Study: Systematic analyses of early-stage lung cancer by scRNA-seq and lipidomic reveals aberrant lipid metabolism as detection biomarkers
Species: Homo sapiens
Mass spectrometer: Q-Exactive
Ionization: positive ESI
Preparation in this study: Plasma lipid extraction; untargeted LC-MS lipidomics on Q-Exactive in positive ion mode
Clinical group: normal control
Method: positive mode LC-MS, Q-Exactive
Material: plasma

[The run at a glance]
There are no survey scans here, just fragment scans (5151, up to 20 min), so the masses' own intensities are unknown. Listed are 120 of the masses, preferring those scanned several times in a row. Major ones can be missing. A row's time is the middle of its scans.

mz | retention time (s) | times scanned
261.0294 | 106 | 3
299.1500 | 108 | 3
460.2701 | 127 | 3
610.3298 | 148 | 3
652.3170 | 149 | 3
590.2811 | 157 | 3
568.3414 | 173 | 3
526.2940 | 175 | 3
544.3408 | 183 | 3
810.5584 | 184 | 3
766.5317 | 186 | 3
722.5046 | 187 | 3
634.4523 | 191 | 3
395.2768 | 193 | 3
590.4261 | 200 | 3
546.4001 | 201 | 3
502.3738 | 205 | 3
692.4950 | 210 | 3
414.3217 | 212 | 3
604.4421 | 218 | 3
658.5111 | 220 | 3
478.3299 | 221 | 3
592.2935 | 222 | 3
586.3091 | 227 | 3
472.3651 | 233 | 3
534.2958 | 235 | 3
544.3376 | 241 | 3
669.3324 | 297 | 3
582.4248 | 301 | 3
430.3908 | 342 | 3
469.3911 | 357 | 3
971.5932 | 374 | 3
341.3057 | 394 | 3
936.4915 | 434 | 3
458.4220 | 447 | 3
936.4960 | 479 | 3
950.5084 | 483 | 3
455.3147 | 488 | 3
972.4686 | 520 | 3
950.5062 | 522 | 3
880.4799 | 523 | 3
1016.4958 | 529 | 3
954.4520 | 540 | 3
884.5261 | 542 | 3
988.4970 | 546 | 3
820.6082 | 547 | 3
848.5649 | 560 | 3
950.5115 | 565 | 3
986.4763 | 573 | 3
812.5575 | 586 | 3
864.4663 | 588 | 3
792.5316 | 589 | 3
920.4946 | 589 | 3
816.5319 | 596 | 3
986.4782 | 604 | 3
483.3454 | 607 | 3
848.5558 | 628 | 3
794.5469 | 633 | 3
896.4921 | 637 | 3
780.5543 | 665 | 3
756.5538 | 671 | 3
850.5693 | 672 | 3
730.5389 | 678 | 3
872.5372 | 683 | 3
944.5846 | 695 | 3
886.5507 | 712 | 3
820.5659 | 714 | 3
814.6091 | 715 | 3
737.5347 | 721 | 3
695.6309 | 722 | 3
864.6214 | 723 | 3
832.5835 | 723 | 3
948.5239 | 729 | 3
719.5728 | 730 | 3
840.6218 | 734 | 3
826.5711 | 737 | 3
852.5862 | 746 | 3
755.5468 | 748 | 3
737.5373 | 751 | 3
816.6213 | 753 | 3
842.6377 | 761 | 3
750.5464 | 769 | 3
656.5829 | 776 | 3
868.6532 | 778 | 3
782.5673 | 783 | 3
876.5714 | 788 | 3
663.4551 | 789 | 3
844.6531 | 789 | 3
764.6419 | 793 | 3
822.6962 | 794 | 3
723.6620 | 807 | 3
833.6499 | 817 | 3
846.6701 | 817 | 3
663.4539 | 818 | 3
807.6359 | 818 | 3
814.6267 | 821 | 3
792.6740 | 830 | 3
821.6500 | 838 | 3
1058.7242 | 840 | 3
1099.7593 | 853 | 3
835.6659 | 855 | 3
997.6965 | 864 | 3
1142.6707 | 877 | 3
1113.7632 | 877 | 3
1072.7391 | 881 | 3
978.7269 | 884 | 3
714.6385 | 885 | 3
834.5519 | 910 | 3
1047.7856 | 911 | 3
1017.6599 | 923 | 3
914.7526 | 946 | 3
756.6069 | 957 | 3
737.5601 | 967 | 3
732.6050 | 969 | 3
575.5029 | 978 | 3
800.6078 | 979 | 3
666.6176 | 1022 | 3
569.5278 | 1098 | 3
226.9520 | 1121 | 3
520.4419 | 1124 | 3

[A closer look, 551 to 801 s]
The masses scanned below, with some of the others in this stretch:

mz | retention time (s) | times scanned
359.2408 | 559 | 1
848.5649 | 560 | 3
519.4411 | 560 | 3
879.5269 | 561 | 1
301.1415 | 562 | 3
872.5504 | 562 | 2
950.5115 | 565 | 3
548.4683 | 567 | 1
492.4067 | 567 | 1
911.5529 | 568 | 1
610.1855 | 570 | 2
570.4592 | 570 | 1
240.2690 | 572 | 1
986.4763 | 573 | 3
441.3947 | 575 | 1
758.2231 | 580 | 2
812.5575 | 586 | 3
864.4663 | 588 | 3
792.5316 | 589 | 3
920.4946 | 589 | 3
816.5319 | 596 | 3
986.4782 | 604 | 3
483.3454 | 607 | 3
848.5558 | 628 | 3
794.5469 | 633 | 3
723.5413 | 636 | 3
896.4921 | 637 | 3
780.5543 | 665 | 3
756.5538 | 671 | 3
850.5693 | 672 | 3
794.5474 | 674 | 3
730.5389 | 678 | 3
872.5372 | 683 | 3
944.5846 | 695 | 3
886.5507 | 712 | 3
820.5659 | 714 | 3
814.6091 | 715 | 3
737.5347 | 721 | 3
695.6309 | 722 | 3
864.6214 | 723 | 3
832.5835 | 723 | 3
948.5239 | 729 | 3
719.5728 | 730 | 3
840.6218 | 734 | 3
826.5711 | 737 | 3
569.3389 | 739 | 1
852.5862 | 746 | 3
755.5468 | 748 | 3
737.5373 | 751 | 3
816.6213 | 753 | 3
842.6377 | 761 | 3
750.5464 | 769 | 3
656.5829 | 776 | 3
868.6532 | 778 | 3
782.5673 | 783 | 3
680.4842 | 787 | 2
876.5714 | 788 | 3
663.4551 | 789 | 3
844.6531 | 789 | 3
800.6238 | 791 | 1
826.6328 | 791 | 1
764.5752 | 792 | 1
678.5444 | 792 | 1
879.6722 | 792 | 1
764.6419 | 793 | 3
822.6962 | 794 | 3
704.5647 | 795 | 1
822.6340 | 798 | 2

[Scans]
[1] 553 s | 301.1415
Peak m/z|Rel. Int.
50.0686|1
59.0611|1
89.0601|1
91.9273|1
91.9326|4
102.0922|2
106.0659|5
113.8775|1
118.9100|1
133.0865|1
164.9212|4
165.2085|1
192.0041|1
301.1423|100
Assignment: Small ions: 106.0659 C7H8N+, 89.0601 C4H9O2+, 59.0611 C2H7N2+. Often a marker: 89.0601 (polyethylene glycol unit); isomers are possible.

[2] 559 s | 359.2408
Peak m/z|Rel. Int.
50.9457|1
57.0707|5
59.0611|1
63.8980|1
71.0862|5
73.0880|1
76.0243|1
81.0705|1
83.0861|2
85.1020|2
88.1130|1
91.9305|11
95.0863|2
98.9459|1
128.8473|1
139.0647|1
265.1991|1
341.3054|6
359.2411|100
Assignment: Ion formula C17H36NaO6+; adduct and structure open. This ion alone may not settle the call.

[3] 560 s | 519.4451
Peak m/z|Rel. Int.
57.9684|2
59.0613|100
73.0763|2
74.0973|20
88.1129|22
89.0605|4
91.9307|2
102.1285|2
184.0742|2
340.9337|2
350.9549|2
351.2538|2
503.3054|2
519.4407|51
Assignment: Small ions: 88.1129 C5H14N+, 74.0973 C4H12N+, 59.0613 C2H7N2+.

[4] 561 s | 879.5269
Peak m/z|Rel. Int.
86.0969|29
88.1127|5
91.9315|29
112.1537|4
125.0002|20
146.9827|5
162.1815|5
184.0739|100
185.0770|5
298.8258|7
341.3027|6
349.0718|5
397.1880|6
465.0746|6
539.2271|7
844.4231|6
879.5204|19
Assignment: Small ions: 88.1127 C5H14N+, 86.0969 C5H12N+.

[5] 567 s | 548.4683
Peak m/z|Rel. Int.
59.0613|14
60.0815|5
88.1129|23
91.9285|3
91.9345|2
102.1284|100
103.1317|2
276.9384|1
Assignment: Small ions: 102.1284 C6H16N+, 88.1129 C5H14N+, 60.0815 C3H10N+, 59.0613 C2H7N2+.

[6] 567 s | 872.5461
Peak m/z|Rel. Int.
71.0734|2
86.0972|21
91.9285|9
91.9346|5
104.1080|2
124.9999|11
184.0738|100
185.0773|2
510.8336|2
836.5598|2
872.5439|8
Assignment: Tentative composition C47H80NNaO10P+. This ion alone may not settle the call. Estimated probability 0.67.
Annotated peaks:
m/z 872.5439 C47H80NNaO10P+ (precursor)
m/z 86.0972 C5H12N+

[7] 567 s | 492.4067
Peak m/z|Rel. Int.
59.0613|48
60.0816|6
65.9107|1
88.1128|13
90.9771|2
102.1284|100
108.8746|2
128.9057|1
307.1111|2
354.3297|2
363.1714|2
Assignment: Tentative composition C30H54NO4+. Estimated probability 0.65.
Annotated peaks:
m/z 102.1284 C6H16N+
m/z 88.1128 C5H14N+
m/z 60.0816 C3H10N+

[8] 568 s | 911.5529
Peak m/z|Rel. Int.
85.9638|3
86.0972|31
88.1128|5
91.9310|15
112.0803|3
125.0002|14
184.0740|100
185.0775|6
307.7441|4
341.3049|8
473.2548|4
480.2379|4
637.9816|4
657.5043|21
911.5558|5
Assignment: Small ions: 88.1128 C5H14N+, 86.0972 C5H12N+.

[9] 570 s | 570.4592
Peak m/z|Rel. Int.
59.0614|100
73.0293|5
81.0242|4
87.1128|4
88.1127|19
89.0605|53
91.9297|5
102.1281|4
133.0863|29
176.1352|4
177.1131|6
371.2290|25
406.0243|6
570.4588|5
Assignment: Tentative composition C29H64NO9+. The call may need more than this one scan. Estimated probability 0.59.
Annotated peaks:
m/z 570.4588 C29H64NO9+ (precursor)
m/z 371.2290 C16H35O9+
m/z 177.1131 C8H17O4+
m/z 133.0863 C6H13O3+
m/z 89.0605 C4H9O2+
m/z 73.0293 C3H5O2+

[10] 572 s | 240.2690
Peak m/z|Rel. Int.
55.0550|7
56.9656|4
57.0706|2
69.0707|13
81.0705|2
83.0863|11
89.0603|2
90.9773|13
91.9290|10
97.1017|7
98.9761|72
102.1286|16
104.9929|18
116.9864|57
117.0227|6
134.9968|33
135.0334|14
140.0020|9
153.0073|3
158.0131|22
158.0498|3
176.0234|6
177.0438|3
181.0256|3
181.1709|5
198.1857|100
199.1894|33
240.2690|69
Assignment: Ion formula C16H34N+; adduct and structure open. This scan alone may not settle the call. Some main peaks are unassigned, so the spectrum may be mixed.

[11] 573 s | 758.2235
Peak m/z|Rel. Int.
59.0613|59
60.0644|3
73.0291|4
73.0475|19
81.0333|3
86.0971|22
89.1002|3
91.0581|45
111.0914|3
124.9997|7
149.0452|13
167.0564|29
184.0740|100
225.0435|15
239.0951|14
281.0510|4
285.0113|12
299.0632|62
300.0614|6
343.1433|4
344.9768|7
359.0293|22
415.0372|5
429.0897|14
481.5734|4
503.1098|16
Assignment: Likely siloxane background ion. This scan alone may not settle the call. Estimated probability 0.93.

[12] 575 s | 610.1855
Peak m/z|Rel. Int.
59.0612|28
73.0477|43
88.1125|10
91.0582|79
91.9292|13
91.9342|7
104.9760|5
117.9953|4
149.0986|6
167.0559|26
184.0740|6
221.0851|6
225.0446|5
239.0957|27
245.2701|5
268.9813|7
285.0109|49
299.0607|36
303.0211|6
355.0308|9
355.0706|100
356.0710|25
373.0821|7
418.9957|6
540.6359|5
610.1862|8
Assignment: Likely siloxane background ion. Estimated probability 0.95.

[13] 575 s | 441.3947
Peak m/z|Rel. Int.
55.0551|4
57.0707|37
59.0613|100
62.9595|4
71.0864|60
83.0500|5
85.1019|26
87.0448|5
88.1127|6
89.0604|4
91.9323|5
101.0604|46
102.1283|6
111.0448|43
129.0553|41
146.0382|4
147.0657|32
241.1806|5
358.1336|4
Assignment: Ion C27H53O4+, likely [M+H]+ of C27H52O4; structure open. Estimated probability 0.90. Likely class: Fatty Acyls.
Annotated peaks:
m/z 241.1806 C14H25O3+
m/z 147.0657 C6H11O4+
m/z 129.0553 C6H9O3+
m/z 111.0448 C6H7O2+
m/z 101.0604 C5H9O2+
m/z 87.0448 C4H7O2+
m/z 85.1019 C6H13+
m/z 83.0500 C5H7O+
m/z 71.0864 C5H11+
m/z 57.0707 C4H9+
m/z 55.0551 C4H7+
Candidates for C27H52O4 [M+H]+, with the chance of each:
0.14 CCCCCCCCCCCCCOC(=O)CCCCC(=O)OCCCCCCCC (in silico)
0.86 something else

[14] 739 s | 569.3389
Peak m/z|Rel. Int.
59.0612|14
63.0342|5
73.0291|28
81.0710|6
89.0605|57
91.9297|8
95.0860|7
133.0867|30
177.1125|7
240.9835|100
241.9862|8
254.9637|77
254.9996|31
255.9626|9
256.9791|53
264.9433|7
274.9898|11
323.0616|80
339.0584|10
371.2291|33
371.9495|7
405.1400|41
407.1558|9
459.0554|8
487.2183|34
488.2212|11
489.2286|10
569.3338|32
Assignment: Small ions: 95.0860 C7H11+, 89.0605 C4H9O2+, 81.0710 C6H9+, 73.0291 C3H5O2+, 59.0612 C2H7N2+. Often a marker: 89.0605 (polyethylene glycol unit); isomers are possible.

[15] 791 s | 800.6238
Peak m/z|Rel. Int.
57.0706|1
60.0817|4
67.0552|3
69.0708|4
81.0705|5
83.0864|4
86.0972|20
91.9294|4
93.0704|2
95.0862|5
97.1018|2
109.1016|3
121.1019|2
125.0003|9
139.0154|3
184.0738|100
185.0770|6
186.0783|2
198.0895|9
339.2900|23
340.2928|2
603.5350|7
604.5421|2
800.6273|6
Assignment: Tentative composition C45H87NO8P+. This scan alone may not settle the call. Estimated probability 0.84.
Annotated peaks:
m/z 800.6273 C45H87NO8P+ (precursor)
m/z 603.5350 C39H71O4+
m/z 339.2900 C21H39O3+
m/z 198.0895 C6H17NO4P+
m/z 184.0738 C5H15NO4P+
m/z 125.0003 C2H6O4P+
m/z 95.0862 C7H11+
m/z 86.0972 C5H12N+
m/z 81.0705 C6H9+
m/z 69.0708 C5H9+

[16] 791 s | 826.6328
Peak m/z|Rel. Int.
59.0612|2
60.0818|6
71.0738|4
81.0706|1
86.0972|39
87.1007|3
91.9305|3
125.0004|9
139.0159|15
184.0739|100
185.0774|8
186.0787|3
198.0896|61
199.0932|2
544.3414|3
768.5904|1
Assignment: Tentative composition C47H89NO8P+. Estimated probability 0.82. Likely class: Glycerophospholipids.
Annotated peaks:
m/z 198.0896 C6H17NO4P+
m/z 184.0739 C5H15NO4P+
m/z 139.0159 C3H8O4P+
m/z 125.0004 C2H6O4P+
m/z 86.0972 C5H12N+
m/z 60.0818 C3H10N+

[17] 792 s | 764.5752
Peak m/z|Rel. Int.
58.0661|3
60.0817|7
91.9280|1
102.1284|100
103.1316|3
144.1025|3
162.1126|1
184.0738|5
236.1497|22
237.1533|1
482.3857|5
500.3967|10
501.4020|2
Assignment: Small ions: 102.1284 C6H16N+, 60.0817 C3H10N+.

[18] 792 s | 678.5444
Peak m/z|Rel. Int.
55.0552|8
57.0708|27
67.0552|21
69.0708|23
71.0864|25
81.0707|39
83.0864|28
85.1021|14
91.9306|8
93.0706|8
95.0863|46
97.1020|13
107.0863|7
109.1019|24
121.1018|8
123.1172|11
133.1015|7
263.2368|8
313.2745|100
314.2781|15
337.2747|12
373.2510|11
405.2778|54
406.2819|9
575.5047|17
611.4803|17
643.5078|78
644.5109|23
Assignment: Neutral losses: H2O + NH3 to 643.5078. Small ions: 133.1015 C10H13+, 123.1172 C9H15+, 121.1018 C9H13+, 109.1019 C8H13+, 107.0863 C8H11+, 97.1020 C7H13+, 95.0863 C7H11+, 93.0706 C7H9+, 85.1021 C6H13+, 83.0864 C6H11+, 81.0707 C6H9+, 71.0864 C5H11+, 69.0708 C5H9+, 67.0552 C5H7+, 57.0708 C4H9+, 55.0552 C4H7+.

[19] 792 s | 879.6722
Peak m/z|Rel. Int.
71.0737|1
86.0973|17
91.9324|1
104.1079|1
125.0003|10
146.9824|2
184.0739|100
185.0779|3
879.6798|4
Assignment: Tentative composition C51H93NO8P+.

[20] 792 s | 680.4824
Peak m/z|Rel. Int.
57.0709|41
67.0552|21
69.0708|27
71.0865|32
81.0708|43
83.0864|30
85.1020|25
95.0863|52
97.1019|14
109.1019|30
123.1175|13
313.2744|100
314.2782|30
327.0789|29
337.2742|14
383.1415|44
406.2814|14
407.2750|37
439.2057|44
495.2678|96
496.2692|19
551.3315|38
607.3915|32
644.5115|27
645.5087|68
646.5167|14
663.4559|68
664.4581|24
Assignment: Tentative composition C42H67NO4P+. This ion alone may not settle the call. Estimated probability 0.76.
Annotated peaks:
m/z 663.4559 C42H64O4P+
m/z 607.3915 C38H56O4P+
m/z 551.3315 C34H48O4P+
m/z 495.2678 C30H40O4P+
m/z 439.2057 C26H32O4P+
m/z 407.2750 C24H40O3P+
m/z 383.1415 C22H24O4P+
m/z 327.0789 C18H16O4P+
m/z 123.1175 C9H15+
m/z 109.1019 C8H13+
m/z 97.1019 C7H13+
m/z 95.0863 C7H11+
m/z 85.1020 C6H13+
m/z 83.0864 C6H11+
m/z 81.0708 C6H9+
m/z 71.0865 C5H11+
m/z 69.0708 C5H9+
m/z 67.0552 C5H7+
m/z 57.0709 C4H9+

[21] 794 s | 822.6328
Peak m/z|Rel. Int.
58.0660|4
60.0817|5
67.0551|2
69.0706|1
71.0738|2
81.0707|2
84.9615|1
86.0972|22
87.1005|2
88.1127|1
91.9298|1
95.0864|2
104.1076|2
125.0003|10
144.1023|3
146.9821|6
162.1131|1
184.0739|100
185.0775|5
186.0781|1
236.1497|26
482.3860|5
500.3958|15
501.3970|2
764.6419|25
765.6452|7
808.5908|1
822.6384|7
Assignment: Likely the lipid PC O-40:5 (C48H88NO7P, [M+H]+). Estimated probability 0.85.
Annotated peaks:
m/z 822.6384 C48H89NO7P+ (precursor)
m/z 184.0739 C5H15NO4P+
m/z 125.0003 C2H6O4P+
m/z 86.0972 C5H12N+
m/z 60.0817 C3H10N+

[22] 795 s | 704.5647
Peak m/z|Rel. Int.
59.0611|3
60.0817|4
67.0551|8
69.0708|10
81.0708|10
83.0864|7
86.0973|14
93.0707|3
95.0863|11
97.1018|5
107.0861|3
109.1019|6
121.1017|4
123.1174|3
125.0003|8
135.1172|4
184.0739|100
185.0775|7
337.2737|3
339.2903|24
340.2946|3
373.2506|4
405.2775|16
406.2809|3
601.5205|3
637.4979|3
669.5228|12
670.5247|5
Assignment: Ranked ion formulas (unconfirmed): C39H79NO7P+, score 0.21. Small ions: 109.1019 C8H13+, 95.0863 C7H11+, 86.0973 C5H12N+, 83.0864 C6H11+, 81.0708 C6H9+, 69.0708 C5H9+, 67.0551 C5H7+.

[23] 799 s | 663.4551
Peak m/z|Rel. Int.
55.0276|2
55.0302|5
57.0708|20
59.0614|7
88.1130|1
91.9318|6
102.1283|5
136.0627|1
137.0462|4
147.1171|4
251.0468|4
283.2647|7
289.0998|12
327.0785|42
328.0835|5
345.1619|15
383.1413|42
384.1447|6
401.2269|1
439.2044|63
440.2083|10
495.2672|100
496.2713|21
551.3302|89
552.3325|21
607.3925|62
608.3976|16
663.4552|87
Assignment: Neutral formula C42H63O4P ([M+H]+); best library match Tris(2,4-di-tert-butylphenyl)phosphate, SMILES CC(C)(C)c1ccc(OP(=O)(Oc2ccc(C(C)(C)C)cc2C(C)(C)C)Oc2ccc(C(C)(C)C)cc2C(C)(C)C)c(C(C)(C)C)c1.
Annotated peaks:
m/z 663.4552 C42H64O4P+ (precursor)
m/z 607.3925 C38H56O4P+
m/z 551.3302 C34H48O4P+
m/z 495.2672 C30H40O4P+
m/z 439.2044 C26H32O4P+
m/z 383.1413 C22H24O4P+
m/z 327.0785 C18H16O4P+

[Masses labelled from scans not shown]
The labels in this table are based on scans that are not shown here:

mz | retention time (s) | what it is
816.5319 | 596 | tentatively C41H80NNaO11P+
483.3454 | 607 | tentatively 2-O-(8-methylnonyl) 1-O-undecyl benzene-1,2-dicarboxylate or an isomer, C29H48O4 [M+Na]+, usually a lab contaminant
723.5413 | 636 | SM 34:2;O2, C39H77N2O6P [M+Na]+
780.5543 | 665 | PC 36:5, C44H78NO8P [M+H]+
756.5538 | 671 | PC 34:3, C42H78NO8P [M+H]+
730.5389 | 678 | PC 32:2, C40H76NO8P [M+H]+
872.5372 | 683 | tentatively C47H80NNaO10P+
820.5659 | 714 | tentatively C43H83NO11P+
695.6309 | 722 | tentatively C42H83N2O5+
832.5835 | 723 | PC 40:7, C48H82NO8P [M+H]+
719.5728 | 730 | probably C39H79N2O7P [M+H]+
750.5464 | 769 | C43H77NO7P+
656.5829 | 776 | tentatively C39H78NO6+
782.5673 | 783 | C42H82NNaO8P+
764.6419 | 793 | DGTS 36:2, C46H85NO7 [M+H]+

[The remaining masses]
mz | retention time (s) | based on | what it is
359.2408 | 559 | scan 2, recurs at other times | probably C17H36NaO6+ (perhaps background, or a peak's tail)
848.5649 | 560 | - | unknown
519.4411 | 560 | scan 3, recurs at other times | unknown (perhaps background, or a peak's tail)
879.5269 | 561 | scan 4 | unknown
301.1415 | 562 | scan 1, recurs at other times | unknown (perhaps background, or a peak's tail)
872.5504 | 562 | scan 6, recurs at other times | tentatively C47H80NNaO10P+ (perhaps background, or a peak's tail)
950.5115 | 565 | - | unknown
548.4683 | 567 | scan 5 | unknown
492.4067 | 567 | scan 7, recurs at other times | tentatively C30H54NO4+ (perhaps background, or a peak's tail)
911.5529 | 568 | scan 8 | unknown
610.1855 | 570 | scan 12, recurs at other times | probably a siloxane background ion (perhaps background, or a peak's tail)
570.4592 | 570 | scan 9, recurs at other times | tentatively C29H64NO9+ (perhaps background, or a peak's tail)
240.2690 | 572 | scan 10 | probably C16H34N+ (the spectrum may be mixed)
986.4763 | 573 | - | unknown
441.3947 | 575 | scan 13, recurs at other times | probably C27H52O4 [M+H]+ (perhaps background, or a peak's tail)
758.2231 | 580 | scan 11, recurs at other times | probably a siloxane background ion (perhaps background, or a peak's tail)
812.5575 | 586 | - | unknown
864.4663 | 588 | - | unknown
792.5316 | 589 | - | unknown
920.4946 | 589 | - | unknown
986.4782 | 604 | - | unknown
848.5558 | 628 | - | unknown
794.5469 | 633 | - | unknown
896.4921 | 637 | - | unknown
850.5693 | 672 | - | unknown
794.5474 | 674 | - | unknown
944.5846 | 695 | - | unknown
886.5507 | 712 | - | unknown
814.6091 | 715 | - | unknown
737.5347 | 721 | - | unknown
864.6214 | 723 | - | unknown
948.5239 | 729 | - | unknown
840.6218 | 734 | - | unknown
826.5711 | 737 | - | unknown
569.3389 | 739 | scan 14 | unknown
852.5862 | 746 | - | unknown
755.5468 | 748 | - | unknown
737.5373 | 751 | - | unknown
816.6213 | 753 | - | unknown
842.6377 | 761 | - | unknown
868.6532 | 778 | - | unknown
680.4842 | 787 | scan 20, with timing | probably [M+NH4]+ of the molecule that gives 663.4551 (putatively Tris(2,4-di-tert-butylphenyl)phosphate), usually a lab contaminant
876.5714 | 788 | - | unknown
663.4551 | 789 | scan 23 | putatively Tris(2,4-di-tert-butylphenyl)phosphate, C42H63O4P [M+H]+, usually a lab contaminant
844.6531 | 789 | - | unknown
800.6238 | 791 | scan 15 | tentatively C45H87NO8P+
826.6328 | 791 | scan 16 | tentatively C47H89NO8P+
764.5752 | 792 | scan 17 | unknown
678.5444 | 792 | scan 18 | unknown
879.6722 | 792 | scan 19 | perhaps an isotope peak of C51H93NO8P+
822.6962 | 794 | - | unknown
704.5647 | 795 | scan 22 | unknown
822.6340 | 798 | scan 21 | likely PC O-40:5, C48H88NO7P [M+H]+

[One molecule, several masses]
- At 789 s, 2 masses probably come from one molecule, putatively Tris(2,4-di-tert-butylphenyl)phosphate (C42H63O4P), usually a lab contaminant: 663.4551 [M+H]+ and 680.4842 [M+NH4]+.